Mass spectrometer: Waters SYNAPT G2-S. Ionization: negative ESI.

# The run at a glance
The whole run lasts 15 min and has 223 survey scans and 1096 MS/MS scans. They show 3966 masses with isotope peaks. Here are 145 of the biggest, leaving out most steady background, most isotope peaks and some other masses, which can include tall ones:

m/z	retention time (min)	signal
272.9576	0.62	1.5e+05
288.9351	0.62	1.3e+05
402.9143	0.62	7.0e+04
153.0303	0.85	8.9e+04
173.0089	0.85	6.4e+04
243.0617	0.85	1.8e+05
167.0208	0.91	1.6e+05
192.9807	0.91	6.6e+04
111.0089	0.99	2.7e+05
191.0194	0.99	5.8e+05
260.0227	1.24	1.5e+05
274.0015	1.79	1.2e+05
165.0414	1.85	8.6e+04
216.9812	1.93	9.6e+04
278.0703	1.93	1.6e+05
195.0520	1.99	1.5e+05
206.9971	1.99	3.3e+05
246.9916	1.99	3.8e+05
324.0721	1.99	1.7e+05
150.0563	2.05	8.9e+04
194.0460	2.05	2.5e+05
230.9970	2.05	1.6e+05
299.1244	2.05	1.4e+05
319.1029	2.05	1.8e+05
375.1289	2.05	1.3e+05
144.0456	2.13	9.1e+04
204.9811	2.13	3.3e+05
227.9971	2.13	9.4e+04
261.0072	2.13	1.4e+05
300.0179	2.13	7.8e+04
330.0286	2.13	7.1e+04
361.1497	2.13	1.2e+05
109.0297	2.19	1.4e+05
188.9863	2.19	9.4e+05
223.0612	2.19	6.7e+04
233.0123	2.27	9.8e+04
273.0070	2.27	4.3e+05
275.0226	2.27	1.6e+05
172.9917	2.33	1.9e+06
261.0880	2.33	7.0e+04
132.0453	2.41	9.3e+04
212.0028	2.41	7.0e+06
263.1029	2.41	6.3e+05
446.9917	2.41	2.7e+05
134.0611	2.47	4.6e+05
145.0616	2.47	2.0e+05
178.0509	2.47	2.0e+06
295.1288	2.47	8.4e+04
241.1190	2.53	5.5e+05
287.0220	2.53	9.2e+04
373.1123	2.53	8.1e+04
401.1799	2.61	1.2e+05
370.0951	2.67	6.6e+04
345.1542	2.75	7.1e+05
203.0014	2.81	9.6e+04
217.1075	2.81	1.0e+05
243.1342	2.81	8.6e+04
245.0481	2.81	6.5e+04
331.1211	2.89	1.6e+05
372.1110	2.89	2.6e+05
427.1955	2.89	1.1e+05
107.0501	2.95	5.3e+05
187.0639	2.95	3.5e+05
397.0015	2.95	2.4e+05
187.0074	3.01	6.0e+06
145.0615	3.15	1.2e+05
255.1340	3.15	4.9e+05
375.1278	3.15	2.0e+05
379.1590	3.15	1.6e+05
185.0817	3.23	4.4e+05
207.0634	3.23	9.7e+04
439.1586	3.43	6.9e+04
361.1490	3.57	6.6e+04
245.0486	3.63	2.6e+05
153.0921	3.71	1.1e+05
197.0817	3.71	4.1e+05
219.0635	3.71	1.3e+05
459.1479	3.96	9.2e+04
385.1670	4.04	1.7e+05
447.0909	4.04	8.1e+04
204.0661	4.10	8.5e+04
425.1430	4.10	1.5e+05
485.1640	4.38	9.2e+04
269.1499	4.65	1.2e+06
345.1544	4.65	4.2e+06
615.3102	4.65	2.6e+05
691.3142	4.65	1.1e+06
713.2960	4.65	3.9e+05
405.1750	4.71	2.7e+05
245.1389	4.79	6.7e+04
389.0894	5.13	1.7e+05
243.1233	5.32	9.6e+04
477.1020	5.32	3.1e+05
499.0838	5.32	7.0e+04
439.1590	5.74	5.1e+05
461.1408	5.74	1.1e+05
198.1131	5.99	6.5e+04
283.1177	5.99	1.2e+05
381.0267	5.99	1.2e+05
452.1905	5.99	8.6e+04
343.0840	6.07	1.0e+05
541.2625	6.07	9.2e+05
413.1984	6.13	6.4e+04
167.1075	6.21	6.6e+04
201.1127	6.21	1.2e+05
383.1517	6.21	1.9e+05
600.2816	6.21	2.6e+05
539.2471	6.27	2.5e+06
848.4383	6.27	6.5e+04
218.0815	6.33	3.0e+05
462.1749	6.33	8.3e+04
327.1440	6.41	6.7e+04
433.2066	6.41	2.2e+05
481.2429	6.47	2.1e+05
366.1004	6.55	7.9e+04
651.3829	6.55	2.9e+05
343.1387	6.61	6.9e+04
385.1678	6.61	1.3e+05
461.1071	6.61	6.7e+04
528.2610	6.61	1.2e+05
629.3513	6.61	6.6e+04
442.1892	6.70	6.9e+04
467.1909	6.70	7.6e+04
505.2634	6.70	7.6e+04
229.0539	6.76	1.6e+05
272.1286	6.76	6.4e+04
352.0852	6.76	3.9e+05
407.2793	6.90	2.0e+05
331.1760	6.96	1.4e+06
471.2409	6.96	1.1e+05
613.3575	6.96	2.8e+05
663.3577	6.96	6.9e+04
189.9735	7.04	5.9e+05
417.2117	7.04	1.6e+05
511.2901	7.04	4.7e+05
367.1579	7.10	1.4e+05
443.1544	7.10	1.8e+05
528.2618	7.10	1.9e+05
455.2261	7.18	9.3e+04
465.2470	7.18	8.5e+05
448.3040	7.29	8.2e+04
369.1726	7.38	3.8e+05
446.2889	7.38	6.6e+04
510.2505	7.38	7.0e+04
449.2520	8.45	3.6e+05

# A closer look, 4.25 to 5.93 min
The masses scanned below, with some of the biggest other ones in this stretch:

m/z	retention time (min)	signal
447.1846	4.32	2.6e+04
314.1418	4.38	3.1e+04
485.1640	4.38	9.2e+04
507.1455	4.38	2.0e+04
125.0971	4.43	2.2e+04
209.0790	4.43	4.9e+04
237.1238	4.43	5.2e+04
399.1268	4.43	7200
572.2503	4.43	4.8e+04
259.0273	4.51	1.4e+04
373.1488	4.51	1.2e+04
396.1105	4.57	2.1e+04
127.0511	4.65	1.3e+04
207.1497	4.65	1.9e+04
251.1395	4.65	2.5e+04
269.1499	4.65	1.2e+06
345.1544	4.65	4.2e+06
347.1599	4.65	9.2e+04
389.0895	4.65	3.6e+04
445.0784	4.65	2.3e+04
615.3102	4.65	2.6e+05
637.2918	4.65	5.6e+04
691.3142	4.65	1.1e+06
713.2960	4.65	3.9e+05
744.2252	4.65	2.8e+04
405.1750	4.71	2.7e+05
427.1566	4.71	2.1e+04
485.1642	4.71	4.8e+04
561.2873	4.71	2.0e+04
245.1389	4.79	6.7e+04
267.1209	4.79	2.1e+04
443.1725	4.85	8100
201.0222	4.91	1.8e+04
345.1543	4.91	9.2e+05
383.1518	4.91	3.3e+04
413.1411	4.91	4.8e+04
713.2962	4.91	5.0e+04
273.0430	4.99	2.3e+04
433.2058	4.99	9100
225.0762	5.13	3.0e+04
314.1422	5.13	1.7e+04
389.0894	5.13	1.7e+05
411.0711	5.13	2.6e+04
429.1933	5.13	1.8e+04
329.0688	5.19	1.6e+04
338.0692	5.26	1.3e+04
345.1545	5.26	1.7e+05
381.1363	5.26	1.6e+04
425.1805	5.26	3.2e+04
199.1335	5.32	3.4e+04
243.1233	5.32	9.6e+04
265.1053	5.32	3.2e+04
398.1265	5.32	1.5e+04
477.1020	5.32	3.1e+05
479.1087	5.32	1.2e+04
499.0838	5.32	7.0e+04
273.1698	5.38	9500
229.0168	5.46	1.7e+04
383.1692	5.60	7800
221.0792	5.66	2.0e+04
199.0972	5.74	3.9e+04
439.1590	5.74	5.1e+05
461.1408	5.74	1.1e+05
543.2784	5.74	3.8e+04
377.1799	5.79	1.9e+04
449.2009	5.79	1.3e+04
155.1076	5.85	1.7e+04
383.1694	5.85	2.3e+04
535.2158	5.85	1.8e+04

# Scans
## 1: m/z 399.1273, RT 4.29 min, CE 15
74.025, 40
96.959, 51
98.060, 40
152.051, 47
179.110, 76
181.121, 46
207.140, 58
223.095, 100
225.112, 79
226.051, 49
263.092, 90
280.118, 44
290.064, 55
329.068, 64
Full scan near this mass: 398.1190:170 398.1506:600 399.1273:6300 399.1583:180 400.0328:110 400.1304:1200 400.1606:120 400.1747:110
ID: Precursor loses C6H8O6 to 223.095. No confident formula. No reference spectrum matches.

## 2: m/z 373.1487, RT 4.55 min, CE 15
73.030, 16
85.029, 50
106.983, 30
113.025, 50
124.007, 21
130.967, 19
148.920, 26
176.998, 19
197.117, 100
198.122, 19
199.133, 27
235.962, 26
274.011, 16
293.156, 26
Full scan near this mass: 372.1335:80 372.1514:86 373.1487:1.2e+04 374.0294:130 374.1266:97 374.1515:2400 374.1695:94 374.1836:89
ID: Ion formula probably C17H25O9-. This scan alone may not settle the call. Much of the strong signal is not assigned to this ion.

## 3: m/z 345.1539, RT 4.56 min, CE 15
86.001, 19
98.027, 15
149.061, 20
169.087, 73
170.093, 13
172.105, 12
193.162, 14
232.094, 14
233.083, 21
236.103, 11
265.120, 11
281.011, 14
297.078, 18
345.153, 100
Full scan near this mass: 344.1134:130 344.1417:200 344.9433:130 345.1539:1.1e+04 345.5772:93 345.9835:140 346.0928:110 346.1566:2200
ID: Likely formula C16H26O8 ([M-H]-, ion C16H25O8-). This scan alone may not settle the call.
Peak formulas, by exact mass: 345.153 C16H25O8- (precursor) | 233.083 C13H13O4- | 193.162 C13H21O- loss of C3H4O7 | 169.087 C9H13O3- loss of C7H12O5 | 149.061 C9H9O2- loss of C7H16O6

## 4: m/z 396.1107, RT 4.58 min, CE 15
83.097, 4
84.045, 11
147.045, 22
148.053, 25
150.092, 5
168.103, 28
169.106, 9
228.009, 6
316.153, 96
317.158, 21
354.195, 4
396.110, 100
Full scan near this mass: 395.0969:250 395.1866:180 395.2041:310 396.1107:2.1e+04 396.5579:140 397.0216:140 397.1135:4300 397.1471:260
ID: Precursor loses SO3 to 316.153. Formula candidates: C18H22NO7S- 0.31. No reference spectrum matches.

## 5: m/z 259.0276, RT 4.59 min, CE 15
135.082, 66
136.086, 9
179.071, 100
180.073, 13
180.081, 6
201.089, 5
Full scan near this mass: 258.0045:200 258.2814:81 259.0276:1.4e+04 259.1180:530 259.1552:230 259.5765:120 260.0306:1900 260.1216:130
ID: Likely formula C10H12O6S ([M-H]-, ion C10H11O6S-). This scan alone may not settle the call.
Peak formulas, by exact mass: 179.071 C10H11O3- loss of SO3 | 135.082 C9H11O- loss of CO5S

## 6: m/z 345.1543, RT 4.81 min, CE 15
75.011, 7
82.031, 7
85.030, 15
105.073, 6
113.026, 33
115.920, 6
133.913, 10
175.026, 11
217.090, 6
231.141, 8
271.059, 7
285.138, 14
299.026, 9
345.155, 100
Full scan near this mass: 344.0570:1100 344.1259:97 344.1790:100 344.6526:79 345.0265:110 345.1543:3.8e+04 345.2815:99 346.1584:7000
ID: Ion formula probably C16H25O8-.

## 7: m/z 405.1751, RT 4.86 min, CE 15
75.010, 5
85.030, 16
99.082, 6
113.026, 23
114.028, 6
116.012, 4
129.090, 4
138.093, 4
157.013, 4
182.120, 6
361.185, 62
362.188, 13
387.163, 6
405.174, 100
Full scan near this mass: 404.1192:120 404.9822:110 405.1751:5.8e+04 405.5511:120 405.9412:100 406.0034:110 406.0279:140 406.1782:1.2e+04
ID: Ion formula probably C18H29O10-. This scan alone may not settle the call.
Peak formulas, by exact mass: 405.174 C18H29O10- (precursor) | 361.185 C17H29O8- loss of CO2 | 99.082 C6H11O- | 85.030 C4H5O2- | 75.010 C2H3O3-

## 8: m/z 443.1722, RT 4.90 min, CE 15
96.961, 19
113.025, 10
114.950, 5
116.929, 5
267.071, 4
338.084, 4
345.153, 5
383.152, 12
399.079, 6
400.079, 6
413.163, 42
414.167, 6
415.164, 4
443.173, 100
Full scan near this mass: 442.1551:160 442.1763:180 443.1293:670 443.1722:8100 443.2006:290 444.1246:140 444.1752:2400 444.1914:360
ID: Likely formula C19H28O6S ([M+CH3COO]-, ion C21H31O8S-). This ion alone may not settle the call.
Peak formulas, by exact mass: 443.173 C21H31O8S- (precursor) | 413.163 C20H29O7S- loss of CH2O | 383.152 C19H27O6S- loss of C2H4O2 | 345.153 C20H25O3S- | 267.071 C13H15O4S- loss of C8H16O4 | 113.025 C5H5O3- | 96.961 HO4S-

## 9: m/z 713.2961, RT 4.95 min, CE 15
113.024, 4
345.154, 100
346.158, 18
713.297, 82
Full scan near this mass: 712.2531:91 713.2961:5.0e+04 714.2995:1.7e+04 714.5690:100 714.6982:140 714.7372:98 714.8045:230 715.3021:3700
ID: Formula candidates: C29H49N2O18- 0.24; C31H54O14PS- 0.17. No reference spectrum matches.

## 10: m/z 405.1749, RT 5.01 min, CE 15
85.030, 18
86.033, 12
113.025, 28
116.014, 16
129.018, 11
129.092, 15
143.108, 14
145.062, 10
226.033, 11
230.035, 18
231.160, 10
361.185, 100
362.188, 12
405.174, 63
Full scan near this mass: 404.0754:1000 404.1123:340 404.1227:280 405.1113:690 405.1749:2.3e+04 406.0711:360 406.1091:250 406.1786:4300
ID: Ion formula probably C18H29O10-. This scan alone may not settle the call.
Peak formulas, by exact mass: 405.174 C18H29O10- (precursor) | 361.185 C17H29O8- loss of CO2 | 231.160 C12H23O4- loss of C6H6O6 | 143.108 C8H15O2- | 129.092 C7H13O2- | 113.025 C5H5O3- | 85.030 C4H5O2-

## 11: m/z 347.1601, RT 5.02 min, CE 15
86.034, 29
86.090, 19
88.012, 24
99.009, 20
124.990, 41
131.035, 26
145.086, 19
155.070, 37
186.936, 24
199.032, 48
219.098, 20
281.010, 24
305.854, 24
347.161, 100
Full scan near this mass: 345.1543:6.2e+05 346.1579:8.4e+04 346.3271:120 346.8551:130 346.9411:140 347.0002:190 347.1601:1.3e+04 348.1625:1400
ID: No confident formula. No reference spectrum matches.

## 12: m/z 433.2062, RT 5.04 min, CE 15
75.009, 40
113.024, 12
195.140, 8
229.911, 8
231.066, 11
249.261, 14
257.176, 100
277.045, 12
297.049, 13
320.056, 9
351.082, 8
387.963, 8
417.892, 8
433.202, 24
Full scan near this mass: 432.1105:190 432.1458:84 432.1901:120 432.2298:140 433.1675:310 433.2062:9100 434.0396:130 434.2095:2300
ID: Precursor loses C6H8O6 to 257.176. No confident formula. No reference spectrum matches.

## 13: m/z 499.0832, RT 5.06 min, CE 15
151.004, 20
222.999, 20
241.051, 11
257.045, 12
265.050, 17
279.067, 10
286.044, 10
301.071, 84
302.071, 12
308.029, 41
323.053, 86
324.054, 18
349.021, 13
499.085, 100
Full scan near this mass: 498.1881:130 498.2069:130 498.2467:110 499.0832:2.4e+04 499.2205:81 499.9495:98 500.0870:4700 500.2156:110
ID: Likely formula C22H22O12 ([M+Na-2H]-, ion C22H20NaO12-). This ion alone may not settle the call.
Peak formulas, by exact mass: 499.085 C22H20NaO12- (precursor) | 323.053 C16H12NaO6- loss of C6H8O6 | 279.067 C17H11O4-

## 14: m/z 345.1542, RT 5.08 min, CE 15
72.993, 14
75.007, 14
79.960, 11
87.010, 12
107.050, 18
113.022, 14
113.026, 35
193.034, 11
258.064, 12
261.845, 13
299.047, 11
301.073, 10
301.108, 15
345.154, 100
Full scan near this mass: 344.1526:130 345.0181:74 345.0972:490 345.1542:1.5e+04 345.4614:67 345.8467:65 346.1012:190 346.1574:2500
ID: Ion formula C16H25O8-; adduct and structure open. This scan alone may not settle the call.

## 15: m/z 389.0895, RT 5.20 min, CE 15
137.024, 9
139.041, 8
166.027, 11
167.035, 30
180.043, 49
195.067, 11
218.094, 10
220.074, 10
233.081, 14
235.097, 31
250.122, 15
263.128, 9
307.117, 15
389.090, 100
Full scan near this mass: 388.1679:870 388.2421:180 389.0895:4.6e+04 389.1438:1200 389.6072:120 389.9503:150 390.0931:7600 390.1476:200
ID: Ion formula probably C16H21O9S-.
Peak formulas, by exact mass: 389.090 C16H21O9S- (precursor) | 307.117 C16H19O6- loss of H2O3S | 263.128 C15H19O4- loss of CH2O5S | 235.097 C13H15O4- loss of C3H6O5S | 233.081 C13H13O4- loss of C3H8O5S | 195.067 C10H11O4- loss of C6H10O5S | 167.035 C8H7O4- | 139.041 C7H7O3- | 137.024 C7H5O3-
Candidates for C16H22O9S [M-H]-, with the chance of each: COc1c(O)c(C)c(CC=C(C)CCC(=O)O)c(OS(=O)(=O)O)c1OC (0.10) | not listed (0.90)

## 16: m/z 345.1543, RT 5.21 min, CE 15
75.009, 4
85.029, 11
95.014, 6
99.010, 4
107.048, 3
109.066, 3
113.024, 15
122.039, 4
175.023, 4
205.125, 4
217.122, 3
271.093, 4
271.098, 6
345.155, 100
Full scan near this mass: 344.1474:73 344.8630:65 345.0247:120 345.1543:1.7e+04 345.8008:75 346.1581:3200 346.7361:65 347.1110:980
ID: Ion formula probably C16H25O8-.
Peak formulas, by exact mass: 345.155 C16H25O8- (precursor) | 217.122 C14H17O2- | 205.125 C13H17O2- loss of C3H8O6 | 113.024 C5H5O3- | 109.066 C7H9O- | 99.010 C4H3O3- | 95.014 C5H3O2- | 85.029 C4H5O2- | 75.009 C2H3O3-

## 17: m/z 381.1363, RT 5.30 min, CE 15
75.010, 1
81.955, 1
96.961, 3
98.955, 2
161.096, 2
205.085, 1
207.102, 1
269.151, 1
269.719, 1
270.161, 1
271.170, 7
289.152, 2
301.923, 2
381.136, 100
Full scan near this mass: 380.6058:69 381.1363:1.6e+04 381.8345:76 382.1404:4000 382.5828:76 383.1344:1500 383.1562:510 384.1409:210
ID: No confident formula. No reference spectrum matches.

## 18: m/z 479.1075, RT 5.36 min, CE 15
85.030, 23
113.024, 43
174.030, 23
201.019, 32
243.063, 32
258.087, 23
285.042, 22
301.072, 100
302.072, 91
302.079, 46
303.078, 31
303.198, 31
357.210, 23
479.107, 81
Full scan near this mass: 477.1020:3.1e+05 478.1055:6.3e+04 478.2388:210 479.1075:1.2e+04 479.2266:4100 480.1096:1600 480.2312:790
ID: No confident formula. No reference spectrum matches.

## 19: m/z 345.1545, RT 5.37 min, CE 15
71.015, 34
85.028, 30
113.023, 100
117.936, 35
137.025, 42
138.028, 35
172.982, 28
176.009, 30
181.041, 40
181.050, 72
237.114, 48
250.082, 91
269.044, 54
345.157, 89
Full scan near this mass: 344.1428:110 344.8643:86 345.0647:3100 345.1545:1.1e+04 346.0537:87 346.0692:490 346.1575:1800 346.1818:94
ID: Ion formula probably C16H25O8-. This scan alone may not settle the call.

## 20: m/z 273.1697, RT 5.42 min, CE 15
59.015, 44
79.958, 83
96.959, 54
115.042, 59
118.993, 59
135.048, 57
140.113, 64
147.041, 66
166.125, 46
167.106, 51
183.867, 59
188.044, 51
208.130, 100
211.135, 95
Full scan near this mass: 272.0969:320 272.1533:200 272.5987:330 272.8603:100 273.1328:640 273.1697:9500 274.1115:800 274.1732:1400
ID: Ion formula C14H25O5-; adduct and structure open. This scan alone may not settle the call. Much of the strong signal is not assigned to this ion.

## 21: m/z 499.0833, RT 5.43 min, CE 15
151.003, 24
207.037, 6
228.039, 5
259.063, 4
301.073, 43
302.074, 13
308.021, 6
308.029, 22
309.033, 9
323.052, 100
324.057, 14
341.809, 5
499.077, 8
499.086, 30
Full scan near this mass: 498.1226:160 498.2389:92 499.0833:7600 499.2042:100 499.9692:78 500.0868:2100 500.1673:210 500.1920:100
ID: Likely formula C22H22O12 ([M+Na-2H]-, ion C22H20NaO12-). This ion alone may not settle the call.
Peak formulas, by exact mass: 499.086 C22H20NaO12- (precursor) | 323.052 C16H12NaO6- loss of C6H8O6 | 301.073 C16H13O6- loss of C6H7NaO6 | 259.063 C14H11O5-

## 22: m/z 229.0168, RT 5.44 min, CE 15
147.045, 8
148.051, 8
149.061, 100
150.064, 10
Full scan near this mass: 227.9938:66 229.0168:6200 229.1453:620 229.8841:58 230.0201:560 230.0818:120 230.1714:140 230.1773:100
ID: Likely formula C9H10O5S ([M-H]-, ion C9H9O5S-).
Peak formulas, by exact mass: 149.061 C9H9O2- loss of SO3 | 147.045 C9H7O2- loss of H2O3S
Candidates for C9H10O5S [M-H]-, with the chance of each: [2-hydroxy-5-(prop-2-en-1-yl)phenyl]oxidanesulfonic acid, C=CCc1ccc(O)c(OS(=O)(=O)O)c1 (0.14) | 4-allylpyrocatechol sulfate, C=CCc1ccc(OS(=O)(=O)O)c(O)c1 (0.07) | not listed (0.79)

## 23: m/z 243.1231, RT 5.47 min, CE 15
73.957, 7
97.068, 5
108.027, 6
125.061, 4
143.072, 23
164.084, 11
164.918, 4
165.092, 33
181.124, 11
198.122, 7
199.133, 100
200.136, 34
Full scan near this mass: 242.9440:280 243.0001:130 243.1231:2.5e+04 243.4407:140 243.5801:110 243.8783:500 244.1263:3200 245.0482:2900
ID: Ion formula C12H19O5-; adduct and structure open.
Peak formulas, by exact mass: 199.133 C11H19O3- loss of CO2 | 181.124 C11H17O2- loss of CH2O3 | 165.092 C10H13O2- loss of C2H6O3 | 143.072 C7H11O3- loss of C5H8O2 | 125.061 C7H9O2- loss of C5H10O3

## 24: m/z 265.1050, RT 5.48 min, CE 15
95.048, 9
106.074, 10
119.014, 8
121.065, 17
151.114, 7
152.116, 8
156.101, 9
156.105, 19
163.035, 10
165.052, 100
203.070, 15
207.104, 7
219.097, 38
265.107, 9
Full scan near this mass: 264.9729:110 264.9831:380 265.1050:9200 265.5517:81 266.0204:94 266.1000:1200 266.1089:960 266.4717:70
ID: Ion formula C12H18NaO5-; adduct and structure open. This ion alone may not settle the call.
Peak formulas, by exact mass: 265.107 C12H18NaO5- (precursor) | 207.104 C12H15O3- | 165.052 C7H10NaO3- loss of C5H8O2 | 151.114 C10H15O- loss of C2H3NaO4 | 95.048 C4H8NaO- loss of C8H10O4

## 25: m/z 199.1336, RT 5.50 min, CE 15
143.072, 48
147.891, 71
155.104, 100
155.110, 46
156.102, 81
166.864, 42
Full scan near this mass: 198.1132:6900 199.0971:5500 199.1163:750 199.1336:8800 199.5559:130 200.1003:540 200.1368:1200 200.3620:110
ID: Appears at about the same time as scan 23, whose fragments include this mass, so it may be a piece formed before the scan. Without that clue: Ion formula C11H19O3-; adduct and structure open. May be an in-source fragment. Much of the strong signal is not assigned to this ion.

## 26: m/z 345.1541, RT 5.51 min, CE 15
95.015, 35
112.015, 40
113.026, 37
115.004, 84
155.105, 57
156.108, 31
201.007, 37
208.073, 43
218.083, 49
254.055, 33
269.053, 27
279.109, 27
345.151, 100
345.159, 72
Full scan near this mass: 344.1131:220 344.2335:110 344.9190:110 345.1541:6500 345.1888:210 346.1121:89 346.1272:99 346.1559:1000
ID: No confident formula. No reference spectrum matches.

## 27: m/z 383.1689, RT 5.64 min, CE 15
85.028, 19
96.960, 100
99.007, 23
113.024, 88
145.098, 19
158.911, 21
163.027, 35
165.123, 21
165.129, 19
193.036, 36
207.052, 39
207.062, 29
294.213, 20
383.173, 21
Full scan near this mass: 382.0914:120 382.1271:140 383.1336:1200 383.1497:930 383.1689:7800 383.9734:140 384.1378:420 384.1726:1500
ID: Ion formula probably C19H27O8-. This scan alone may not settle the call.

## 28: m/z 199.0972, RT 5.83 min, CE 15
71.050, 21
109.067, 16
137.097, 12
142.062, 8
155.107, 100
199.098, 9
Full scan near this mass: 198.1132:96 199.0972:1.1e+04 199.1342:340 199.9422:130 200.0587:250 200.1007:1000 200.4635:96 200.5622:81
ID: Likely formula C10H16O4 ([M-H]-, ion C10H15O4-).
Peak formulas, by exact mass: 199.098 C10H15O4- (precursor) | 155.107 C9H15O2- loss of CO2 | 137.097 C9H13O- loss of CH2O3 | 109.067 C7H9O- loss of C3H6O3 | 71.050 C4H7O- loss of C6H8O3
Candidates for C10H16O4 [M-H]-, with the chance of each: 2,7-dimethyloct-4-enedioic acid, CC(CC=CCC(C)C(=O)O)C(=O)O (0.42) | not listed (0.58)

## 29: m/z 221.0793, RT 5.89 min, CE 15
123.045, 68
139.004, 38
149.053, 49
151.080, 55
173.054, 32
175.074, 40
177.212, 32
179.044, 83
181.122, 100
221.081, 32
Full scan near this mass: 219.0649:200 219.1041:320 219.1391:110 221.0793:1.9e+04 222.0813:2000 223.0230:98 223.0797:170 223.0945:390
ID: Ion formula probably C10H14NaO4-. This ion alone may not settle the call. Much of the strong signal is not assigned to this ion.

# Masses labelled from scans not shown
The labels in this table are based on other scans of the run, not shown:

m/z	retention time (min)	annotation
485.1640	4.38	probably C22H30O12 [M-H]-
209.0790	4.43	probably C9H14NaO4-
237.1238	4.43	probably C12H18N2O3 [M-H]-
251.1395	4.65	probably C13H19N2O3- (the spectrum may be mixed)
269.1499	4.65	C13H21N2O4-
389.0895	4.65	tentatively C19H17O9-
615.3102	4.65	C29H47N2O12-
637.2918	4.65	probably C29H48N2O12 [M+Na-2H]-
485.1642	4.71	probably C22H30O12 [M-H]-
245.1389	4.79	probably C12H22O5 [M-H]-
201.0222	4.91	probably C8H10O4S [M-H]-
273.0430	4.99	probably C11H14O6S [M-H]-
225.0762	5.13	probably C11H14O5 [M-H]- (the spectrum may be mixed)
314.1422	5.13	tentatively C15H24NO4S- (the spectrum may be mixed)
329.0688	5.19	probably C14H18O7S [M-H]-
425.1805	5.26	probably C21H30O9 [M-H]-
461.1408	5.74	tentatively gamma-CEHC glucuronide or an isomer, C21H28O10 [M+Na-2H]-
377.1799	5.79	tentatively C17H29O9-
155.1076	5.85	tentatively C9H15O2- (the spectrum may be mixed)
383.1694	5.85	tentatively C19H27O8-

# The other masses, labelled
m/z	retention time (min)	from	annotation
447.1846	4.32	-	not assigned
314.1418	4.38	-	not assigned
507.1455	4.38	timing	probably [M+Na-2H]- of the molecule that gives 485.1640 (C22H30O12)
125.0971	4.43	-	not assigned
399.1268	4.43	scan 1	not assigned
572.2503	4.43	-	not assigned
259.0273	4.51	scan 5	probably C10H12O6S [M-H]-
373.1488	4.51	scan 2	tentatively C17H25O9- (the spectrum may be mixed)
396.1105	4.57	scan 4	not assigned
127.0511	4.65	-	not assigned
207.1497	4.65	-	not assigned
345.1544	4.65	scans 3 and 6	probably C16H26O8 [M-H]-
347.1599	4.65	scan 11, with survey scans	probably an isotope peak of 345.1544
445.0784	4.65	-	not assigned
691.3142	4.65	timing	probably [2M-H]- of the molecule that gives 345.1544 (C16H26O8)
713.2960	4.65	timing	probably [2M+Na-2H]- of the molecule that gives 345.1544 (C16H26O8)
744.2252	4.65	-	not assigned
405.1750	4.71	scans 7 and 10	tentatively C18H29O10-
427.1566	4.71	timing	probably [M-H+CH3COONa]- of the molecule that gives 345.1544 (C16H26O8)
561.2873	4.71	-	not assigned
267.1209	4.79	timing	probably [M+Na-2H]- of the molecule that gives 245.1389 (C12H22O5)
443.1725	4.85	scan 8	probably C19H28O6S [M+CH3COO]-
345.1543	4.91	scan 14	probably C16H25O8-, which with 413.1411 and 713.2962 fits [M-H]- of C16H26O8
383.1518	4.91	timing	probably [M-H]- of the molecule that gives 443.1725 (C19H28O6S)
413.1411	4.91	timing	probably [M-H+HCOONa]- of the molecule that gives 345.1543 (C16H26O8)
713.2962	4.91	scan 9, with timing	probably [2M+Na-2H]- of the molecule that gives 345.1543 (C16H26O8)
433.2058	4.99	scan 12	not assigned
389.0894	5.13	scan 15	tentatively C16H21O9S-
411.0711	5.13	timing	probably [M-H+CH3COONa]- of the molecule that gives 329.0688 (C14H18O7S)
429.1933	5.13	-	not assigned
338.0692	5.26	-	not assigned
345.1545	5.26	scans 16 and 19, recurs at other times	tentatively C16H25O8- (perhaps background, or a peak's tail)
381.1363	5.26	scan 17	not assigned
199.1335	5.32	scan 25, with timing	C11H19O3-, probably an in-source fragment of the molecule that gives 243.1233 (C12H19O5-)
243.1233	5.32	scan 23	C12H19O5-
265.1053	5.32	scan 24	probably C12H18NaO5-
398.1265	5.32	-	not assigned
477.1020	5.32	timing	probably [M-H]- of the molecule that gives 499.0838 (C22H22O12)
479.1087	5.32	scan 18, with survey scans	probably an isotope peak of 477.1020
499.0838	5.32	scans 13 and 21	probably C22H22O12 [M+Na-2H]-
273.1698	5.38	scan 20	probably C14H25O5- (the spectrum may be mixed)
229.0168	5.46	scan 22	probably C9H10O5S [M-H]-
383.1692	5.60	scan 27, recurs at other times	tentatively C19H27O8- (perhaps background, or a peak's tail)
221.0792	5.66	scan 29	tentatively C10H14NaO4- (the spectrum may be mixed)
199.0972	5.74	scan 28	probably C10H16O4 [M-H]-
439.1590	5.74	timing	probably [M-H]- of the molecule that gives 461.1408 (tentatively gamma-CEHC glucuronide or an isomer)
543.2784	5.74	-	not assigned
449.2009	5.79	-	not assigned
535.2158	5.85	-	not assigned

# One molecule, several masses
- At 4.38 min, 2 masses probably come from one molecule, C22H30O12: 485.1640 [M-H]- and 507.1455 [M+Na-2H]-.
- At 4.65 min, 4 masses probably come from one molecule, C16H26O8: 345.1544 [M-H]-, 427.1566 [M-H+CH3COONa]-, 691.3142 [2M-H]- and 713.2960 [2M+Na-2H]-.
- At 4.79 min, 2 masses probably come from one molecule, C12H22O5: 245.1389 [M-H]- and 267.1209 [M+Na-2H]-.
- At 4.85 min, 2 masses probably come from one molecule, C19H28O6S: 443.1725 [M+CH3COO]- and 383.1518 [M-H]-.
- At 4.91 min, 3 masses probably come from one molecule, C16H26O8: 345.1543 [M-H]-, 413.1411 [M-H+HCOONa]- and 713.2962 [2M+Na-2H]-.
- At 5.19 min, 2 masses probably come from one molecule, C14H18O7S: 329.0688 [M-H]- and 411.0711 [M-H+CH3COONa]-.
- At 5.32 min, 2 masses probably come from one molecule, C22H22O12: 499.0838 [M+Na-2H]- and 477.1020 [M-H]-.
- At 5.74 min, 2 masses probably come from one molecule, tentatively gamma-CEHC glucuronide or an isomer (C21H28O10): 461.1408 [M+Na-2H]- and 439.1590 [M-H]-.